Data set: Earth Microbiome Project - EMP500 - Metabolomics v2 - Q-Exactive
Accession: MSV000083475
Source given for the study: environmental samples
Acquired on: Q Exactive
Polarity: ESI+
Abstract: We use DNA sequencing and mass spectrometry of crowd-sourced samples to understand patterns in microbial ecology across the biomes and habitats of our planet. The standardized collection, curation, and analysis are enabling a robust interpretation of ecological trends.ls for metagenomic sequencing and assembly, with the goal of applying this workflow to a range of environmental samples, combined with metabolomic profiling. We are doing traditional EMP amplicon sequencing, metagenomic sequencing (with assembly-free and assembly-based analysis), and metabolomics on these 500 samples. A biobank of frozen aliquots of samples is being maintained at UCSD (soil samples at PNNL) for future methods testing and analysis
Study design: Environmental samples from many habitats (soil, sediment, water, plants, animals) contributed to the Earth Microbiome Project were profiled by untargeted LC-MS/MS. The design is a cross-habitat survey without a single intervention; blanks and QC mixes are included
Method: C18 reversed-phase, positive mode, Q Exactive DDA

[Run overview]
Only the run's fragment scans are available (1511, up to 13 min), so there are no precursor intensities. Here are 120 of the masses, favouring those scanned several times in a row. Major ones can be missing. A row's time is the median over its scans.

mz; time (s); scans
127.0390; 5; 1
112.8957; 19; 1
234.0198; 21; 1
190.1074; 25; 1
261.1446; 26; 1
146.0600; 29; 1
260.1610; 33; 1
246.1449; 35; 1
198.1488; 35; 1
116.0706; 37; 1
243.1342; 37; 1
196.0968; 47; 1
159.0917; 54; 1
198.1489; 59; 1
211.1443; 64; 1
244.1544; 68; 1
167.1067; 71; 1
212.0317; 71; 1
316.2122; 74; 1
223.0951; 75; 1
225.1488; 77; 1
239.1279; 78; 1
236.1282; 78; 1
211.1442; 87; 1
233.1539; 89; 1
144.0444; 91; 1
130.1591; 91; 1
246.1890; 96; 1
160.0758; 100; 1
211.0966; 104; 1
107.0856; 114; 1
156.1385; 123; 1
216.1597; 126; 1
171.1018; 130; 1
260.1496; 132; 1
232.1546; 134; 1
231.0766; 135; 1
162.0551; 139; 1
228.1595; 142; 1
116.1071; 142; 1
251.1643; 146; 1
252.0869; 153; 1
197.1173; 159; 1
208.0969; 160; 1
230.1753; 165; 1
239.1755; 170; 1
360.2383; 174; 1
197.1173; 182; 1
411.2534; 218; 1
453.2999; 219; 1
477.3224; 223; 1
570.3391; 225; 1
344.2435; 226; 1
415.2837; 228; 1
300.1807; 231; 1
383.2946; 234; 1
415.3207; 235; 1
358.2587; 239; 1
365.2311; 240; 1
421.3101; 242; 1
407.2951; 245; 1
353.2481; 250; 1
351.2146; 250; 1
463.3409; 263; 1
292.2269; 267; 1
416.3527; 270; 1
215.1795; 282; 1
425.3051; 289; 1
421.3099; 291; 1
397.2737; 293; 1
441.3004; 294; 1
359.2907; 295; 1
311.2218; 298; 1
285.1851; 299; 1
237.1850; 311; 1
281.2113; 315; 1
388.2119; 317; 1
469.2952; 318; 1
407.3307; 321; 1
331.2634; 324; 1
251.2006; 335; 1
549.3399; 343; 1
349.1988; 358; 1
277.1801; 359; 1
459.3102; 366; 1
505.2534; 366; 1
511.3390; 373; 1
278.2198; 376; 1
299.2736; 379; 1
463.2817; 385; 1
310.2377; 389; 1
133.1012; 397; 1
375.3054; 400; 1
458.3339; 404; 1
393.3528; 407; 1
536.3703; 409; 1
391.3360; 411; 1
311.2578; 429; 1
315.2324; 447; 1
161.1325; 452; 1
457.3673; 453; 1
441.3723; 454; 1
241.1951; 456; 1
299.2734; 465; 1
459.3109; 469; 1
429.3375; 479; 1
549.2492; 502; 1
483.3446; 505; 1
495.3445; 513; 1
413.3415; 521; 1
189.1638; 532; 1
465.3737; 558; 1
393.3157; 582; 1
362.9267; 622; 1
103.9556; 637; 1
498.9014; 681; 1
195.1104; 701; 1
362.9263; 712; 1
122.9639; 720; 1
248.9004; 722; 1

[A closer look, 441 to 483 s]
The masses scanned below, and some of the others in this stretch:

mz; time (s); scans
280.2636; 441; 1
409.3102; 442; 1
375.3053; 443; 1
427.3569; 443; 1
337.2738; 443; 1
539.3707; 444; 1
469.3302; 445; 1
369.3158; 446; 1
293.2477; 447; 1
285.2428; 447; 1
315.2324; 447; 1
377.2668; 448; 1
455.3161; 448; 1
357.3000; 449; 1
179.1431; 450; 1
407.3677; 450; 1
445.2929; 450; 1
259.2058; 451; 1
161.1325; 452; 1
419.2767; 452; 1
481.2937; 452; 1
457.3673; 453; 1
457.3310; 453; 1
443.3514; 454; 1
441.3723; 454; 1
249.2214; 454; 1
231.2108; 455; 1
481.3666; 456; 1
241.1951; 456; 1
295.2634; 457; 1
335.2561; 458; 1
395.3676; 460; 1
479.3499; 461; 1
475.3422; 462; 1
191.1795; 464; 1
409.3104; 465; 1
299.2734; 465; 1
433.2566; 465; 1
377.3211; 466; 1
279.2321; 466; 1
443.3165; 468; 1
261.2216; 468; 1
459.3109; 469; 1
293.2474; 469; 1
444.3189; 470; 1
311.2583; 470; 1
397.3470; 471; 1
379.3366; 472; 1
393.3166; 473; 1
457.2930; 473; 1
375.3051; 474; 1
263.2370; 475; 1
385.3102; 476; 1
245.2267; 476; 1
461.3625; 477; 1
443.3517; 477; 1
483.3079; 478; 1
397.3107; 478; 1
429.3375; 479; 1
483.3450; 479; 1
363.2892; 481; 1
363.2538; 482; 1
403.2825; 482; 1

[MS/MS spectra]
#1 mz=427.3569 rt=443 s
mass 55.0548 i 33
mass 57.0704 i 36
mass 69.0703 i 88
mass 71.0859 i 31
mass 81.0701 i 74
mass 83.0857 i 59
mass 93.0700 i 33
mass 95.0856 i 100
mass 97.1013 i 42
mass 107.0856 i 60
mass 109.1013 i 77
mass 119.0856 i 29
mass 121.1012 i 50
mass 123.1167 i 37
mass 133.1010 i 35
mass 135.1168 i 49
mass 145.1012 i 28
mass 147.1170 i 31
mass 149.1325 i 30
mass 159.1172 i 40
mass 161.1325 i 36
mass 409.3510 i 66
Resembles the [M+H-H2O]+ spectrum of Protopanaxadiol (CC(C)=CCCC(C)(O)C1CCC2(C)C1C(O)CC1C3(C)CCC(O)C(C)(C)C3CCC12C, m/z 443.3884); the precursor differs by -CH4. (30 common, 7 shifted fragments) That gives C29H47O2+. The link is tentative.
Annotated peaks: 119.0856: C9H11+ | 109.1013: C8H13+ | 107.0856: C8H11+ | 97.1013: C7H13+ | 95.0856: C7H11+ | 93.0700: C7H9+ | 83.0857: C6H11+ | 81.0701: C6H9+ | 71.0859: C5H11+ | 69.0703: C5H9+ | 57.0704: C4H9+ | 55.0548: C4H7+

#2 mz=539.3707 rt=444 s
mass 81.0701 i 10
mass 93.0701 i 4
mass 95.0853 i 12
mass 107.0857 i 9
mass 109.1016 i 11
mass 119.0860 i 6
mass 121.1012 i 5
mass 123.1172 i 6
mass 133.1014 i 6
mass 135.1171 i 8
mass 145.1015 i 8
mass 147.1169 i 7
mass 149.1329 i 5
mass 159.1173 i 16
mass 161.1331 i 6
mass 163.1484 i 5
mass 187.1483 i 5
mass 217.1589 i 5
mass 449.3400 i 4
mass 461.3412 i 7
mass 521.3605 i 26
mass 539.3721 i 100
Likely formula C32H52O5 ([M+Na]+, ion C32H52NaO5+).
Annotated peaks: 539.3721: C32H52NaO5+ (precursor) | 521.3605: C32H50NaO4+ (H2O lost) | 461.3412: C32H45O2+ | 449.3400: C29H46NaO2+ (C3H6O3 lost) | 217.1589: C15H21O+ | 187.1483: C14H19+ | 163.1484: C12H19+ | 119.0860: C9H11+ | 109.1016: C8H13+ | 107.0857: C8H11+ | 95.0853: C7H11+ | 93.0701: C7H9+ | 81.0701: C6H9+

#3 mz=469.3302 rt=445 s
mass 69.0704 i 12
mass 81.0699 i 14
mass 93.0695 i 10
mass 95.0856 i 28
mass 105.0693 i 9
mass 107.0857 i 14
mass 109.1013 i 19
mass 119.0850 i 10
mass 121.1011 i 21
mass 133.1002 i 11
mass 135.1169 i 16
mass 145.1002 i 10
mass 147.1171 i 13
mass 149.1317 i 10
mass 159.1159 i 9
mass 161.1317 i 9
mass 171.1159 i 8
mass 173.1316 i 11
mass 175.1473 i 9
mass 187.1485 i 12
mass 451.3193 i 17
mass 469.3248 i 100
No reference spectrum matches. Formula candidates: C30H45O4+, score 0.75. Assuming C30H45O4+: fragment formulas: 187.1485 C14H19+, 175.1473 C13H19+, 173.1316 C13H17+, 119.0850 C9H11+, 109.1013 C8H13+, 107.0857 C8H11+, 105.0693 C8H9+, 95.0856 C7H11+, 93.0695 C7H9+, 81.0699 C6H9+, 69.0704 C5H9+. Losses from the precursor: H2O to 451.3193.

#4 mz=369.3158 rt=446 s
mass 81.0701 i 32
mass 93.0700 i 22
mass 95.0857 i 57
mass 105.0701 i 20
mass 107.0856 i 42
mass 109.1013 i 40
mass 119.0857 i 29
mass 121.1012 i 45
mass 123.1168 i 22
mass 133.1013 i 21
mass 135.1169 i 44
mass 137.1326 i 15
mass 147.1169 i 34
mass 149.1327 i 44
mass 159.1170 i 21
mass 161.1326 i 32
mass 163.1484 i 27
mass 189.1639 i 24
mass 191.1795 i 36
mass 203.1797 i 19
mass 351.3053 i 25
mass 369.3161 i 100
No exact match. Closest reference: 24(S)-hydroxycholesterol, CC(C)C(O)CCC(C)C1CCC2C3CC=C4CC(O)CCC4(C)C3CCC12C ([M+H-H2O]+ 385.3465), shifted by -16.0313 (-CH4). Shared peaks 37, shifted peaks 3. That gives C26H41O+.
Annotated peaks: 369.3161: C26H41O+ (precursor) | 351.3053: C26H39+ (H2O lost) | 203.1797: C15H23+ (C11H18O lost) | 191.1795: C14H23+ (C12H18O lost) | 189.1639: C14H21+ (C12H20O lost) | 163.1484: C12H19+ | 137.1326: C10H17+ | 119.0857: C9H11+ | 109.1013: C8H13+ | 107.0856: C8H11+ | 105.0701: C8H9+ | 95.0857: C7H11+ | 93.0700: C7H9+ | 81.0701: C6H9+

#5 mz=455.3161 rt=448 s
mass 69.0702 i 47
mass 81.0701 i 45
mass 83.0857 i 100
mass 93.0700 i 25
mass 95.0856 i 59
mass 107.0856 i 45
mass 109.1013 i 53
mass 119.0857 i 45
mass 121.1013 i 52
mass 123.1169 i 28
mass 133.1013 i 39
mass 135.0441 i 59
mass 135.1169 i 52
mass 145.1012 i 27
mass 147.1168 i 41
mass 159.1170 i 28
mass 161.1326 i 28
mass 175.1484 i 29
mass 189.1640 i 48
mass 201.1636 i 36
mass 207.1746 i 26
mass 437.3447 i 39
Likely formula C29H42O4 ([M+H]+, ion C29H43O4+).
Annotated peaks: 207.1746: C14H23O+ | 201.1636: C15H21+ | 189.1640: C14H21+ | 175.1484: C13H19+ | 135.0441: C8H7O2+ | 119.0857: C9H11+ | 109.1013: C8H13+ | 107.0856: C8H11+ | 95.0856: C7H11+ | 93.0700: C7H9+ | 83.0857: C6H11+ | 81.0701: C6H9+ | 69.0702: C5H9+

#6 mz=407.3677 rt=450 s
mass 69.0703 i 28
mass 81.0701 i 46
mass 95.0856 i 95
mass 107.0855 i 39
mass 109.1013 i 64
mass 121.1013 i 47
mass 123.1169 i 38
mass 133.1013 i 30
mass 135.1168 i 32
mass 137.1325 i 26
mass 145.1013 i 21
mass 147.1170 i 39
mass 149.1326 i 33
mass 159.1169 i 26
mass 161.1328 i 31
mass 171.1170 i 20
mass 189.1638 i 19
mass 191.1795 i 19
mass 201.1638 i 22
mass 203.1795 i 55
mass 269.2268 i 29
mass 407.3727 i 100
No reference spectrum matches. Formula candidates: C30H47+, score 0.89. Assuming C30H47+: assigned product ions: 269.2268 C20H29+, 203.1795 C15H23+, 201.1638 C15H21+, 191.1795 C14H23+, 189.1638 C14H21+, 171.1170 C13H15+, 137.1325 C10H17+, 109.1013 C8H13+, 107.0855 C8H11+, 95.0856 C7H11+, 81.0701 C6H9+, 69.0703 C5H9+.

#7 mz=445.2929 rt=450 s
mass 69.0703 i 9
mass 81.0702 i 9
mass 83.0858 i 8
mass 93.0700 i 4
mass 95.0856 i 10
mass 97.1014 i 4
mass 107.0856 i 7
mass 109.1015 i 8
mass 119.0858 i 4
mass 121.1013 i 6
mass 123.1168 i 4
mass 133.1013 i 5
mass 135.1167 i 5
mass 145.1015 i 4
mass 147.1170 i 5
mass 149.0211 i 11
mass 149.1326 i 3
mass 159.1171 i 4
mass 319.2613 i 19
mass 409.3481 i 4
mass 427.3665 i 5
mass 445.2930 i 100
Ion formula probably C25H42NaO5+. This ion alone may not settle the call.
Annotated peaks: 445.2930: C25H42NaO5+ (precursor) | 319.2613: C19H36NaO2+ (C6H6O3 lost) | 149.0211: C6H6NaO3+ | 119.0858: C9H11+ | 109.1015: C8H13+ | 107.0856: C8H11+ | 97.1014: C7H13+ | 95.0856: C7H11+ | 93.0700: C7H9+ | 83.0858: C6H11+ | 81.0702: C6H9+ | 69.0703: C5H9+

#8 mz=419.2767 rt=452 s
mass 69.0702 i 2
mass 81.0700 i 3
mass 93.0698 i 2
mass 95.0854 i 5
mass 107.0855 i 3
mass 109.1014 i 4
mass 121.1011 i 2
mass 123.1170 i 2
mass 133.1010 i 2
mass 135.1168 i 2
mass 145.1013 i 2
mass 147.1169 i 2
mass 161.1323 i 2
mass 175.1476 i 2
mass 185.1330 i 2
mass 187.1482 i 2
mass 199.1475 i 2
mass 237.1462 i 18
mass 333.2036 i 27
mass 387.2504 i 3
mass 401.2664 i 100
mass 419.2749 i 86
Likely formula C23H40O5 ([M+Na]+, ion C23H40NaO5+). Class: Fatty Acyls.
Annotated peaks: 419.2749: C23H40NaO5+ (precursor) | 401.2664: C23H38NaO4+ (H2O lost) | 333.2036: C18H30NaO4+ (C5H10O lost) | 237.1462: C12H22NaO3+ (C11H18O2 lost) | 95.0854: C7H11+
Structure candidates for C23H40O5 [M+Na]+, most likely first: CCCCC(O)C(C)(C)C=CC1C(O)CC(=O)C1CCCCCCC(=O)OC 6% | CCC=C(C)CC(C)C(=O)C(C)C1(O)OC(C(C)C(=O)CC)C(C)C(O)C1C 3% | CCCCC(C)(O)CC=CC1CCC(=O)C1CCCCCCC(=O)C(O)OC 3% | none of these 88%

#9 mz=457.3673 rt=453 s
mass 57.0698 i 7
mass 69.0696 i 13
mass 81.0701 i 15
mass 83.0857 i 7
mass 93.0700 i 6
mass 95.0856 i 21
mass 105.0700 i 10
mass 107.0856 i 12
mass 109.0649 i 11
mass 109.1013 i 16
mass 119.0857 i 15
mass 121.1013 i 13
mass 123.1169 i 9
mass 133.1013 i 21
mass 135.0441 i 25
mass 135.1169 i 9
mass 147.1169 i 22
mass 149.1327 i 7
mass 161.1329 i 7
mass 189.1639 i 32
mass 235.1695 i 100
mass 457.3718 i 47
Likely formula C30H48O3 ([M+H]+, ion C30H49O3+). Class: Prenol lipids.
Annotated peaks: 457.3718: C30H49O3+ (precursor) | 235.1695: C15H23O2+ | 189.1639: C14H21+ | 135.0441: C8H7O2+ | 119.0857: C9H11+ | 109.1013: C8H13+ | 109.0649: C7H9O+ | 107.0856: C8H11+ | 105.0700: C8H9+ | 95.0856: C7H11+ | 93.0700: C7H9+ | 83.0857: C6H11+ | 81.0701: C6H9+ | 69.0696: C5H9+ | 57.0698: C4H9+
Structure candidates for C30H48O3 [M+H]+, most likely first: Katonic acid, CC1(C(=O)O)CCC2(C)CCC3(C)C(=CCC4C5(C)CCC(O)C(C)(C)C5CCC43C)C2C1 14% | Glycyrrhetol, CC1(CO)CCC2(C)CCC3(C)C(=CC(=O)C4C5(C)CCC(O)C(C)(C)C5CCC43C)C2C1 8% | Ursolic acid, CC1CCC2(C(=O)O)CCC3(C)C(=CCC4C5(C)CCC(O)C(C)(C)C5CCC43C)C2C1C 5% | Oleanolic acid, CC1(C)CCC2(C(=O)O)CCC3(C)C(=CCC4C5(C)CCC(O)C(C)(C)C5CCC43C)C2C1 4% | none of these 69%

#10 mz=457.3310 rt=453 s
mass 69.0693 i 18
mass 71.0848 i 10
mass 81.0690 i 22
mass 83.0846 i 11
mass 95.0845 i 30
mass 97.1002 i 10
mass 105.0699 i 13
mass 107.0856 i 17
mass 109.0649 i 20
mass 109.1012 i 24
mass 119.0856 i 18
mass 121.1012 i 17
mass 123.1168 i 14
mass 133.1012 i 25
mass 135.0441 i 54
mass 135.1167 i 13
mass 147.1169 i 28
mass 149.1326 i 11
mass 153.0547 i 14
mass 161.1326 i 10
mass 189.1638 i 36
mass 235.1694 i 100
The ion is C29H45O4+.
Annotated peaks: 235.1694: C15H23O2+ | 189.1638: C14H21+ | 153.0547: C8H9O3+ | 135.0441: C8H7O2+ | 119.0856: C9H11+ | 109.1012: C8H13+ | 109.0649: C7H9O+ | 107.0856: C8H11+ | 105.0699: C8H9+ | 83.0846: C6H11+ | 81.0690: C6H9+ | 71.0848: C5H11+ | 69.0693: C5H9+

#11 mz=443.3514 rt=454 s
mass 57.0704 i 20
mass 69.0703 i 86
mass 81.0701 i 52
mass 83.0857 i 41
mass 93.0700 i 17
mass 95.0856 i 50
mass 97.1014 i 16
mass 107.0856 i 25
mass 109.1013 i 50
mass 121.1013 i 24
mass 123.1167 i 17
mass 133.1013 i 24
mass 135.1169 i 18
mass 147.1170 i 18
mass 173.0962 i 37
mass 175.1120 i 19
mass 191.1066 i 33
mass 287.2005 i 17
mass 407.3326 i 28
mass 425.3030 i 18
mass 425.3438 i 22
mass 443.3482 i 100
Level 3: related to the [M+H]+ ion of Ergosterol peroxide, CC(C)C(C)C=CC(C)C1CCC2C1(C)CCC1C23C=CC2(CC(O)CCC12C)OO3, with +CH2 (+14.0157 Da). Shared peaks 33, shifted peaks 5. Likely C29H46O3, observed as [M+H]+. Reads as one more CH2 (methylated form or homolog). Treat the relationship as a lead only.
Annotated peaks: 443.3482: C29H47O3+ (precursor) | 191.1066: C12H15O2+ | 175.1120: C12H15O+ | 173.0962: C12H13O+ | 109.1013: C8H13+ | 107.0856: C8H11+ | 97.1014: C7H13+ | 95.0856: C7H11+ | 93.0700: C7H9+ | 83.0857: C6H11+ | 81.0701: C6H9+ | 69.0703: C5H9+ | 57.0704: C4H9+

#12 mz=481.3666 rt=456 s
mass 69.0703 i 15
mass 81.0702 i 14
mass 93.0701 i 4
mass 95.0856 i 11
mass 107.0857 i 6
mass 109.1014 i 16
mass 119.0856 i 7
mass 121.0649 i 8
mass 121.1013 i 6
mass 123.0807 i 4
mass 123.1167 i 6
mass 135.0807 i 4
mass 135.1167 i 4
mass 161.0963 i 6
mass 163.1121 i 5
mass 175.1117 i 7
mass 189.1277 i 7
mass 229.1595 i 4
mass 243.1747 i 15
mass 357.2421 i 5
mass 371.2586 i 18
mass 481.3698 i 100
Ion formula probably C32H49O3+.
Annotated peaks: 481.3698: C32H49O3+ (precursor) | 371.2586: C24H35O3+ (C8H14 lost) | 357.2421: C23H33O3+ (C9H16 lost) | 243.1747: C17H23O+ | 229.1595: C16H21O+ | 189.1277: C13H17O+ | 175.1117: C12H15O+ | 163.1121: C11H15O+ | 161.0963: C11H13O+ | 135.0807: C9H11O+ | 123.0807: C8H11O+ | 121.0649: C8H9O+ | 119.0856: C9H11+ | 109.1014: C8H13+ | 107.0857: C8H11+ | 95.0856: C7H11+ | 93.0701: C7H9+ | 81.0702: C6H9+ | 69.0703: C5H9+

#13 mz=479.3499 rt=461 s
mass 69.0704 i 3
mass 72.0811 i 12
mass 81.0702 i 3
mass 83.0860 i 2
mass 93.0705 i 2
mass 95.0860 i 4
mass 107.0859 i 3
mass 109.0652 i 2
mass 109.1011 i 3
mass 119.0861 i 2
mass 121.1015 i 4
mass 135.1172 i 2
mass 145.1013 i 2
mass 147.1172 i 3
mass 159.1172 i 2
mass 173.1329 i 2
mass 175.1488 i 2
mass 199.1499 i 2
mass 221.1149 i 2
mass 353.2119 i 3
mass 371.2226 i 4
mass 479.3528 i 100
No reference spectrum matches. Formula: undetermined. Small ions: 173.1329 C13H17+, 109.1011 C8H13+, 109.0652 C7H9O+, 107.0859 C8H11+, 95.0860 C7H11+, 83.0860 C6H11+, 81.0702 C6H9+, 72.0811 C4H10N+, 69.0704 C5H9+.

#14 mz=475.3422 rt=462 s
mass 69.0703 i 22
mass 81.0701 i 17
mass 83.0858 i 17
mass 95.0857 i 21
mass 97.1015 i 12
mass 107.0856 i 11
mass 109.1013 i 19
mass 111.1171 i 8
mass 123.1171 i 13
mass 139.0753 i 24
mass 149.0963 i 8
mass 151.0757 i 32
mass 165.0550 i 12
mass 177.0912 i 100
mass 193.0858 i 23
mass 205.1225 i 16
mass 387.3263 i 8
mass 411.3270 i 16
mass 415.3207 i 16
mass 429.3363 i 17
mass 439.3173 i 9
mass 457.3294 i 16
The ion is C29H47O5+.
Annotated peaks: 429.3363: C28H45O3+ (CH2O2 lost) | 415.3207: C27H43O3+ (C2H4O2 lost) | 411.3270: C28H43O2+ (CH2O2 + H2O lost) | 387.3263: C26H43O2+ (C3H4O3 lost) | 205.1225: C13H17O2+ | 193.0858: C11H13O3+ | 177.0912: C11H13O2+ | 165.0550: C9H9O3+ | 151.0757: C9H11O2+ | 149.0963: C10H13O+ | 139.0753: C8H11O2+ | 111.1171: C8H15+ | 109.1013: C8H13+ | 107.0856: C8H11+ | 97.1015: C7H13+ | 95.0857: C7H11+ | 83.0858: C6H11+ | 81.0701: C6H9+ | 69.0703: C5H9+

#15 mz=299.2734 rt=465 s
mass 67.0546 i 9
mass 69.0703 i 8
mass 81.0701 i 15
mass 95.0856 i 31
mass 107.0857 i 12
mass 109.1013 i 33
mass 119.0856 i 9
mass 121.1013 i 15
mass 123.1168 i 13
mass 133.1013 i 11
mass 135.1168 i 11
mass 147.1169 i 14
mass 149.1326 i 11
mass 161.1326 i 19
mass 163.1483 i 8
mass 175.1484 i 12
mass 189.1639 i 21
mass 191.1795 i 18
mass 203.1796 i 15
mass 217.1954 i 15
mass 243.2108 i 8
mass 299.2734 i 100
The ion is C22H35+.
Annotated peaks: 299.2734: C22H35+ (precursor) | 243.2108: C18H27+ (C4H8 lost) | 217.1954: C16H25+ (C6H10 lost) | 203.1796: C15H23+ (C7H12 lost) | 191.1795: C14H23+ (C8H12 lost) | 189.1639: C14H21+ (C8H14 lost) | 175.1484: C13H19+ (C9H16 lost) | 163.1483: C12H19+ (C10H16 lost) | 119.0856: C9H11+ (C13H24 lost) | 109.1013: C8H13+ (C14H22 lost) | 107.0857: C8H11+ (C14H24 lost) | 95.0856: C7H11+ | 81.0701: C6H9+ | 69.0703: C5H9+ | 67.0546: C5H7+

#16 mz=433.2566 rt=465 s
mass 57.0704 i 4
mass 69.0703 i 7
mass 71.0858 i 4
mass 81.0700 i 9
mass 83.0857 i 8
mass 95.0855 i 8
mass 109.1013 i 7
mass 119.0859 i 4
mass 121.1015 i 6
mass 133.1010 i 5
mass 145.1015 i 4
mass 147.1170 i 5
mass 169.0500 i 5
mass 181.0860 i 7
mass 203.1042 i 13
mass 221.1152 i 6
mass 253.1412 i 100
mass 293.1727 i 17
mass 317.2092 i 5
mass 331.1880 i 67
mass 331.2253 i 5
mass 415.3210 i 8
Likely formula C23H38O6 ([M+Na]+, ion C23H38NaO6+).
Annotated peaks: 331.2253: C19H32NaO3+ (C4H6O3 lost) | 331.1880: C18H28NaO4+ (C5H10O2 lost) | 317.2092: C18H30NaO3+ (C5H8O3 lost) | 293.1727: C15H26NaO4+ (C8H12O2 lost) | 253.1412: C12H22NaO4+ (C11H16O2 lost) | 221.1152: C11H18NaO3+ | 203.1042: C11H16NaO2+ | 181.0860: C10H13O3+ | 169.0500: C8H9O4+ | 119.0859: C9H11+ | 109.1013: C8H13+ | 95.0855: C7H11+ | 83.0857: C6H11+ | 81.0700: C6H9+ | 71.0858: C5H11+ | 69.0703: C5H9+ | 57.0704: C4H9+
Structure candidates for C23H38O6 [M+Na]+, most likely first: CCC(C)C(=O)OC1CCCC2C=CC(C)C(CCC(O)CC(O)CC(=O)O)C21 13% | CC(C)(C)C(=O)OCC1(CO)CC(=CCCCCCCCCCCC=O)C(=O)O1 7% | none of these 80%

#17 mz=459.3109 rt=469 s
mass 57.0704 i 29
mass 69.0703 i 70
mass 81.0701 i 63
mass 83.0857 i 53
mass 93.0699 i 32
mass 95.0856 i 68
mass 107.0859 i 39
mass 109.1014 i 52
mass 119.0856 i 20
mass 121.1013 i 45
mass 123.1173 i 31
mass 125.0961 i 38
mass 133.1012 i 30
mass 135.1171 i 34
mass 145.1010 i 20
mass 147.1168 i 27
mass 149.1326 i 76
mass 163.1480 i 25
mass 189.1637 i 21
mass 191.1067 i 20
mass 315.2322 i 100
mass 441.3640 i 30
The ion is C28H43O5+.
Annotated peaks: 315.2322: C21H31O2+ (C7H12O3 lost) | 191.1067: C12H15O2+ | 189.1637: C14H21+ | 163.1480: C12H19+ | 125.0961: C8H13O+ | 119.0856: C9H11+ | 109.1014: C8H13+ | 107.0859: C8H11+ | 95.0856: C7H11+ | 93.0699: C7H9+ | 83.0857: C6H11+ | 81.0701: C6H9+ | 69.0703: C5H9+ | 57.0704: C4H9+

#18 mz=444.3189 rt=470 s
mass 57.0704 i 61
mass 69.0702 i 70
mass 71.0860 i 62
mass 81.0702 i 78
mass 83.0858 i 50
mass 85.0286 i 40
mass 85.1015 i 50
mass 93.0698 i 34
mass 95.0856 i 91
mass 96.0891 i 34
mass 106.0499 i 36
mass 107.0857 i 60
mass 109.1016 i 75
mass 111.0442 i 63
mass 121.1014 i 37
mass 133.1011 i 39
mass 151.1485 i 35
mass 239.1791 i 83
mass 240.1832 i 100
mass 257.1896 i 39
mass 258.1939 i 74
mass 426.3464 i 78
The ion is C28H43O4+. The selected precursor is its M+1 isotope peak.

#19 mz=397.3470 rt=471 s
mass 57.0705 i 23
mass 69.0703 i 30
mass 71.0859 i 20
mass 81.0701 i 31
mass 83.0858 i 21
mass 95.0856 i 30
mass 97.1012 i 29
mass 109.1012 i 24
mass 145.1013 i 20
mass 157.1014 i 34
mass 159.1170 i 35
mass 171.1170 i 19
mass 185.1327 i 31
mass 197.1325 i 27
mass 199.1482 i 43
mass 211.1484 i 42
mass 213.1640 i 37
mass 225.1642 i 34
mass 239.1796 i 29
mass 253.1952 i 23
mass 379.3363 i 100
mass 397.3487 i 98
The ion is C28H45O+. Class: Steroids and steroid derivatives.
Annotated peaks: 397.3487: C28H45O+ (precursor) | 379.3363: C28H43+ (H2O lost) | 253.1952: C19H25+ (C9H20O lost) | 239.1796: C18H23+ (C10H22O lost) | 225.1642: C17H21+ (C11H24O lost) | 213.1640: C16H21+ (C12H24O lost) | 211.1484: C16H19+ (C12H26O lost) | 199.1482: C15H19+ (C13H26O lost) | 197.1325: C15H17+ | 185.1327: C14H17+ | 171.1170: C13H15+ | 157.1014: C12H13+ | 109.1012: C8H13+ | 97.1012: C7H13+ | 95.0856: C7H11+ | 83.0858: C6H11+ | 81.0701: C6H9+ | 71.0859: C5H11+ | 69.0703: C5H9+ | 57.0705: C4H9+

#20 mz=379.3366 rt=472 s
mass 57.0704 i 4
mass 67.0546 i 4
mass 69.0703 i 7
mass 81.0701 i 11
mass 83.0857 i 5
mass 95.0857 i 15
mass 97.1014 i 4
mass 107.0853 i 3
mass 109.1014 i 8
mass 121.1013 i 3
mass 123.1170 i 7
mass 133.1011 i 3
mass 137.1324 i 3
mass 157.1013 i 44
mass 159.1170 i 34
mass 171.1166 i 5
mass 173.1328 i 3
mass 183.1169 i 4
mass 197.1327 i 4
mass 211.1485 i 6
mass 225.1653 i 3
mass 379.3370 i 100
The ion is C28H43+.
Annotated peaks: 379.3370: C28H43+ (precursor) | 211.1485: C16H19+ (C12H24 lost) | 197.1327: C15H17+ (C13H26 lost) | 183.1169: C14H15+ (C14H28 lost) | 173.1328: C13H17+ | 171.1166: C13H15+ | 157.1013: C12H13+ | 137.1324: C10H17+ | 109.1014: C8H13+ | 107.0853: C8H11+ | 97.1014: C7H13+ | 95.0857: C7H11+ | 83.0857: C6H11+ | 81.0701: C6H9+ | 69.0703: C5H9+ | 67.0546: C5H7+ | 57.0704: C4H9+
Structure candidates, most likely first: Cc1c2c(cc3c1CCC1(C)C3CCC1C(C)CCC(C)C(C)C)CC(O)CC2 as [M+H-H2O]+ 11% | CC(C)C(C)CCC(C)C1CCC2C3=C(CCC21C)C1(C)CCC(O)CC1=CC3O as [M+H-2H2O]+ (in silico) 5% | none of these 84%

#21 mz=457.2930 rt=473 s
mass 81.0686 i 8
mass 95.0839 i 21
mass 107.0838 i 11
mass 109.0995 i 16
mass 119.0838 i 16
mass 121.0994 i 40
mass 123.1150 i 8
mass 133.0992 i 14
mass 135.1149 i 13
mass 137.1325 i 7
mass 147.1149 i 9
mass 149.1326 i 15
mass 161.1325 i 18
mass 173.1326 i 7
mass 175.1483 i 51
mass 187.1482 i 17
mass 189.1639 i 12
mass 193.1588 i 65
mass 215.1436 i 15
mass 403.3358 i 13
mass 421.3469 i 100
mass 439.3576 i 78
Ion formula probably C26H42NaO5+. This ion alone may not settle the call.
Annotated peaks: 215.1436: C15H19O+ | 193.1588: C13H21O+ | 189.1639: C14H21+ | 187.1482: C14H19+ | 175.1483: C13H19+ | 173.1326: C13H17+ | 137.1325: C10H17+

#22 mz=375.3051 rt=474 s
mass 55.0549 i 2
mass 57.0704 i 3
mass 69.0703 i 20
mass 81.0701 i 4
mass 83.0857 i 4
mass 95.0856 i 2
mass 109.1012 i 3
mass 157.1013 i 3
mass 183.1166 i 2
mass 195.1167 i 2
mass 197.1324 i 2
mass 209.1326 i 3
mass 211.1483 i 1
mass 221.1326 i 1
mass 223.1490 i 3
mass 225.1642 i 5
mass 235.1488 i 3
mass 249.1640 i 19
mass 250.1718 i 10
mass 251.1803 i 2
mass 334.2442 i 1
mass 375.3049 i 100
Ion formula probably C28H39+. This ion alone may not settle the call.
Annotated peaks: 375.3049: C28H39+ (precursor) | 251.1803: C19H23+ (C9H16 lost) | 250.1718: C19H22+• | 249.1640: C19H21+ (C9H18 lost) | 235.1488: C18H19+ (C10H20 lost) | 225.1642: C17H21+ (C11H18 lost) | 223.1490: C17H19+ (C11H20 lost) | 221.1326: C17H17+ (C11H22 lost) | 211.1483: C16H19+ (C12H20 lost) | 209.1326: C16H17+ (C12H22 lost) | 197.1324: C15H17+ (C13H22 lost) | 195.1167: C15H15+ (C13H24 lost) | 183.1166: C14H15+ (C14H24 lost) | 157.1013: C12H13+ | 109.1012: C8H13+ | 95.0856: C7H11+ | 83.0857: C6H11+ | 81.0701: C6H9+ | 69.0703: C5H9+ | 57.0704: C4H9+ | 55.0549: C4H7+

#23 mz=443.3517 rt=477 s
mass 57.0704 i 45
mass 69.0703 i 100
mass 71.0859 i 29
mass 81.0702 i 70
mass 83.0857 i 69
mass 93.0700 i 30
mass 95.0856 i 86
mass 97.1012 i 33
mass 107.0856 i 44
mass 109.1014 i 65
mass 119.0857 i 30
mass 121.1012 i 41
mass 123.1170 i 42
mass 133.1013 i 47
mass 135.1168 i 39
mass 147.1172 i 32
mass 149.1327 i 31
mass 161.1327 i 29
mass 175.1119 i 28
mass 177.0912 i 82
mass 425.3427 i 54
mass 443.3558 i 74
Level 3: related to the [M+H]+ ion of Ergosterol peroxide, CC(C)C(C)C=CC(C)C1CCC2C1(C)CCC1C23C=CC2(CC(O)CCC12C)OO3, with +CH2 (+14.0157 Da). 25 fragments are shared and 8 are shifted. Formula C29H46O3, [M+H]+. The link is tentative.
Annotated peaks: 443.3558: C29H47O3+ (precursor) | 425.3427: C29H45O2+ (H2O lost) | 175.1119: C12H15O+ | 119.0857: C9H11+ | 109.1014: C8H13+ | 107.0856: C8H11+ | 97.1012: C7H13+ | 95.0856: C7H11+ | 93.0700: C7H9+ | 83.0857: C6H11+ | 81.0702: C6H9+ | 71.0859: C5H11+ | 69.0703: C5H9+ | 57.0704: C4H9+

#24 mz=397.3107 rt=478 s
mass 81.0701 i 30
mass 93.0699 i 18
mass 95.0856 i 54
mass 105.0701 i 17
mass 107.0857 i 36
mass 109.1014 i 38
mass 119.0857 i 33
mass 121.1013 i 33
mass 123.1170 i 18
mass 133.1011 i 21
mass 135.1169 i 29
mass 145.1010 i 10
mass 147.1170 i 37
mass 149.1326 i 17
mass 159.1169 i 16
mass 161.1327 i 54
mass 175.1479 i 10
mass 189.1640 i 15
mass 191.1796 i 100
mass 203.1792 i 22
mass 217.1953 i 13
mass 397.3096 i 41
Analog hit: Trametenolic acid | CC(C)=CCCC(C(=O)O)C1CCC2(C)C3=C(CCC12C)C1(C)CCC(O)C(C)(C)C1CC3 | [M+H-H2O]+ | delta -42.0470 | -C3H6. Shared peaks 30, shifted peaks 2. That gives C27H41O2+. The link is tentative.
Annotated peaks: 397.3096: C27H41O2+ (precursor) | 203.1792: C15H23+ (C12H18O2 lost) | 191.1796: C14H23+ | 189.1640: C14H21+ | 175.1479: C13H19+ | 119.0857: C9H11+ | 109.1014: C8H13+ | 107.0857: C8H11+ | 105.0701: C8H9+ | 95.0856: C7H11+ | 93.0699: C7H9+ | 81.0701: C6H9+

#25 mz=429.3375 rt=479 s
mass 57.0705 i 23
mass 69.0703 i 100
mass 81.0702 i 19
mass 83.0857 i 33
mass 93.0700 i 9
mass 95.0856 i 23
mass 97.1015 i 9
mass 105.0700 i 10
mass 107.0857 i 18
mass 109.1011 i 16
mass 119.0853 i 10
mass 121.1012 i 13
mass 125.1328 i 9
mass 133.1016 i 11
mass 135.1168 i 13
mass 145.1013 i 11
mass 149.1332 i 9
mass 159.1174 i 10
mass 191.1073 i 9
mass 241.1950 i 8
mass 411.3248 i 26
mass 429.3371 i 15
Tentative: Ergosterol peroxide (C28H44O3, [M+H]+), C(=CC(C)C1CCC2C1(C)CCC1C23C=CC2(CC(O)CCC12C)OO3)C(C)C(C)C, or a close isomer. Class: Steroids and steroid derivatives.
Annotated peaks: 429.3371: C28H45O3+ (precursor) | 411.3248: C28H43O2+ (H2O lost) | 241.1950: C18H25+ (C10H20O3 lost) | 125.1328: C9H17+ | 119.0853: C9H11+ | 109.1011: C8H13+ | 107.0857: C8H11+ | 105.0700: C8H9+ | 97.1015: C7H13+ | 95.0856: C7H11+ | 93.0700: C7H9+ | 83.0857: C6H11+ | 81.0702: C6H9+ | 69.0703: C5H9+ | 57.0705: C4H9+

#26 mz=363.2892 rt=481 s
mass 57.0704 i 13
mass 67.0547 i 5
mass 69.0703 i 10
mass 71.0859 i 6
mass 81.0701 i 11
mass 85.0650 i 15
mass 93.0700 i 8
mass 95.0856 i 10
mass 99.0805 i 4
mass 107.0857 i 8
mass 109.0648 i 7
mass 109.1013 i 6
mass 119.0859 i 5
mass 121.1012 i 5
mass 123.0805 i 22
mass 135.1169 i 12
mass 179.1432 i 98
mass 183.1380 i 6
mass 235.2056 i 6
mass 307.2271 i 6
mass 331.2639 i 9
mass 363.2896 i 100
The ion is C23H39O3+. Class: Fatty Acyls.
Annotated peaks: 363.2896: C23H39O3+ (precursor) | 331.2639: C22H35O2+ (CH4O lost) | 307.2271: C19H31O3+ (C4H8 lost) | 235.2056: C16H27O+ (C7H12O2 lost) | 183.1380: C11H19O2+ (C12H20O lost) | 179.1432: C12H19O+ (C11H20O2 lost) | 123.0805: C8H11O+ | 119.0859: C9H11+ | 109.1013: C8H13+ | 109.0648: C7H9O+ | 107.0857: C8H11+ | 99.0805: C6H11O+ | 95.0856: C7H11+ | 93.0700: C7H9+ | 85.0650: C5H9O+ | 81.0701: C6H9+ | 71.0859: C5H11+ | 69.0703: C5H9+ | 67.0547: C5H7+ | 57.0704: C4H9+

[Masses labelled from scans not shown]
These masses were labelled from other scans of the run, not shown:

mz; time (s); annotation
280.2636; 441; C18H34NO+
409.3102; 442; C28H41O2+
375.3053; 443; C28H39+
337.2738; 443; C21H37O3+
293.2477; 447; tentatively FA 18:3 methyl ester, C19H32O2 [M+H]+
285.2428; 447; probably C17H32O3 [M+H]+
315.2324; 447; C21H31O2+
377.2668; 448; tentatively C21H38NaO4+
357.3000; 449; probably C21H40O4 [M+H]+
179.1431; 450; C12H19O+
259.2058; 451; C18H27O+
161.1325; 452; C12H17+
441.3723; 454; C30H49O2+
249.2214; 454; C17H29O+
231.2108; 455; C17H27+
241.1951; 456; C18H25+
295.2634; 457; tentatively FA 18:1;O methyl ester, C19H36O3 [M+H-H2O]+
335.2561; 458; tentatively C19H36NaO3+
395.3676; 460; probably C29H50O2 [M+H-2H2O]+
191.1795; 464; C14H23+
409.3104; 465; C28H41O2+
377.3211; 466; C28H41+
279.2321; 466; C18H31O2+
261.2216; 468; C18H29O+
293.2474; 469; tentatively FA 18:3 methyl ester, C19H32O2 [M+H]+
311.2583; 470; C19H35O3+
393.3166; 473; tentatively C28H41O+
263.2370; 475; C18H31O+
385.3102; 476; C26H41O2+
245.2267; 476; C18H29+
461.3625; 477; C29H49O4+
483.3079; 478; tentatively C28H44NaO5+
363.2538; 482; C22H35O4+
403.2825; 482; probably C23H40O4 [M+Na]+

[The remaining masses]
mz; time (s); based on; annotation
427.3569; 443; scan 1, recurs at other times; C29H47O2+ (perhaps background, or a peak's tail)
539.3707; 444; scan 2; probably C32H52O5 [M+Na]+
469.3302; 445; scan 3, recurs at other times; unassigned (perhaps background, or a peak's tail)
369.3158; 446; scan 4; C26H41O+
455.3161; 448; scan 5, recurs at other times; probably C29H42O4 [M+H]+ (perhaps background, or a peak's tail)
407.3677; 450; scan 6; unassigned
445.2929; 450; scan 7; tentatively C25H42NaO5+
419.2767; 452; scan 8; probably C23H40O5 [M+Na]+
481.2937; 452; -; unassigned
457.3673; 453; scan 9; probably C30H48O3 [M+H]+
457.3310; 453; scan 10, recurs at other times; C29H45O4+ (perhaps background, or a peak's tail)
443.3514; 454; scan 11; probably C29H46O3 [M+H]+
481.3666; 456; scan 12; tentatively C32H49O3+
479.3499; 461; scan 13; unassigned
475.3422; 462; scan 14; C29H47O5+
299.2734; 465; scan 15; C22H35+
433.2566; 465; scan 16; probably C23H38O6 [M+Na]+
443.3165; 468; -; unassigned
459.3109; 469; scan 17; C28H43O5+
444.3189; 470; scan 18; perhaps an isotope peak of C28H43O4+
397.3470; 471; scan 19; C28H45O+
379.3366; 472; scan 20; C28H43+
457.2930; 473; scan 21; tentatively C26H42NaO5+
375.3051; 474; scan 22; tentatively C28H39+
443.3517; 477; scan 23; probably C29H46O3 [M+H]+
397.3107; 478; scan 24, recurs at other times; C27H41O2+ (perhaps background, or a peak's tail)
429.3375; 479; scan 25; tentatively Ergosterol peroxide or an isomer, C28H44O3 [M+H]+
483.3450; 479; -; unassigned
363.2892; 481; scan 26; C23H39O3+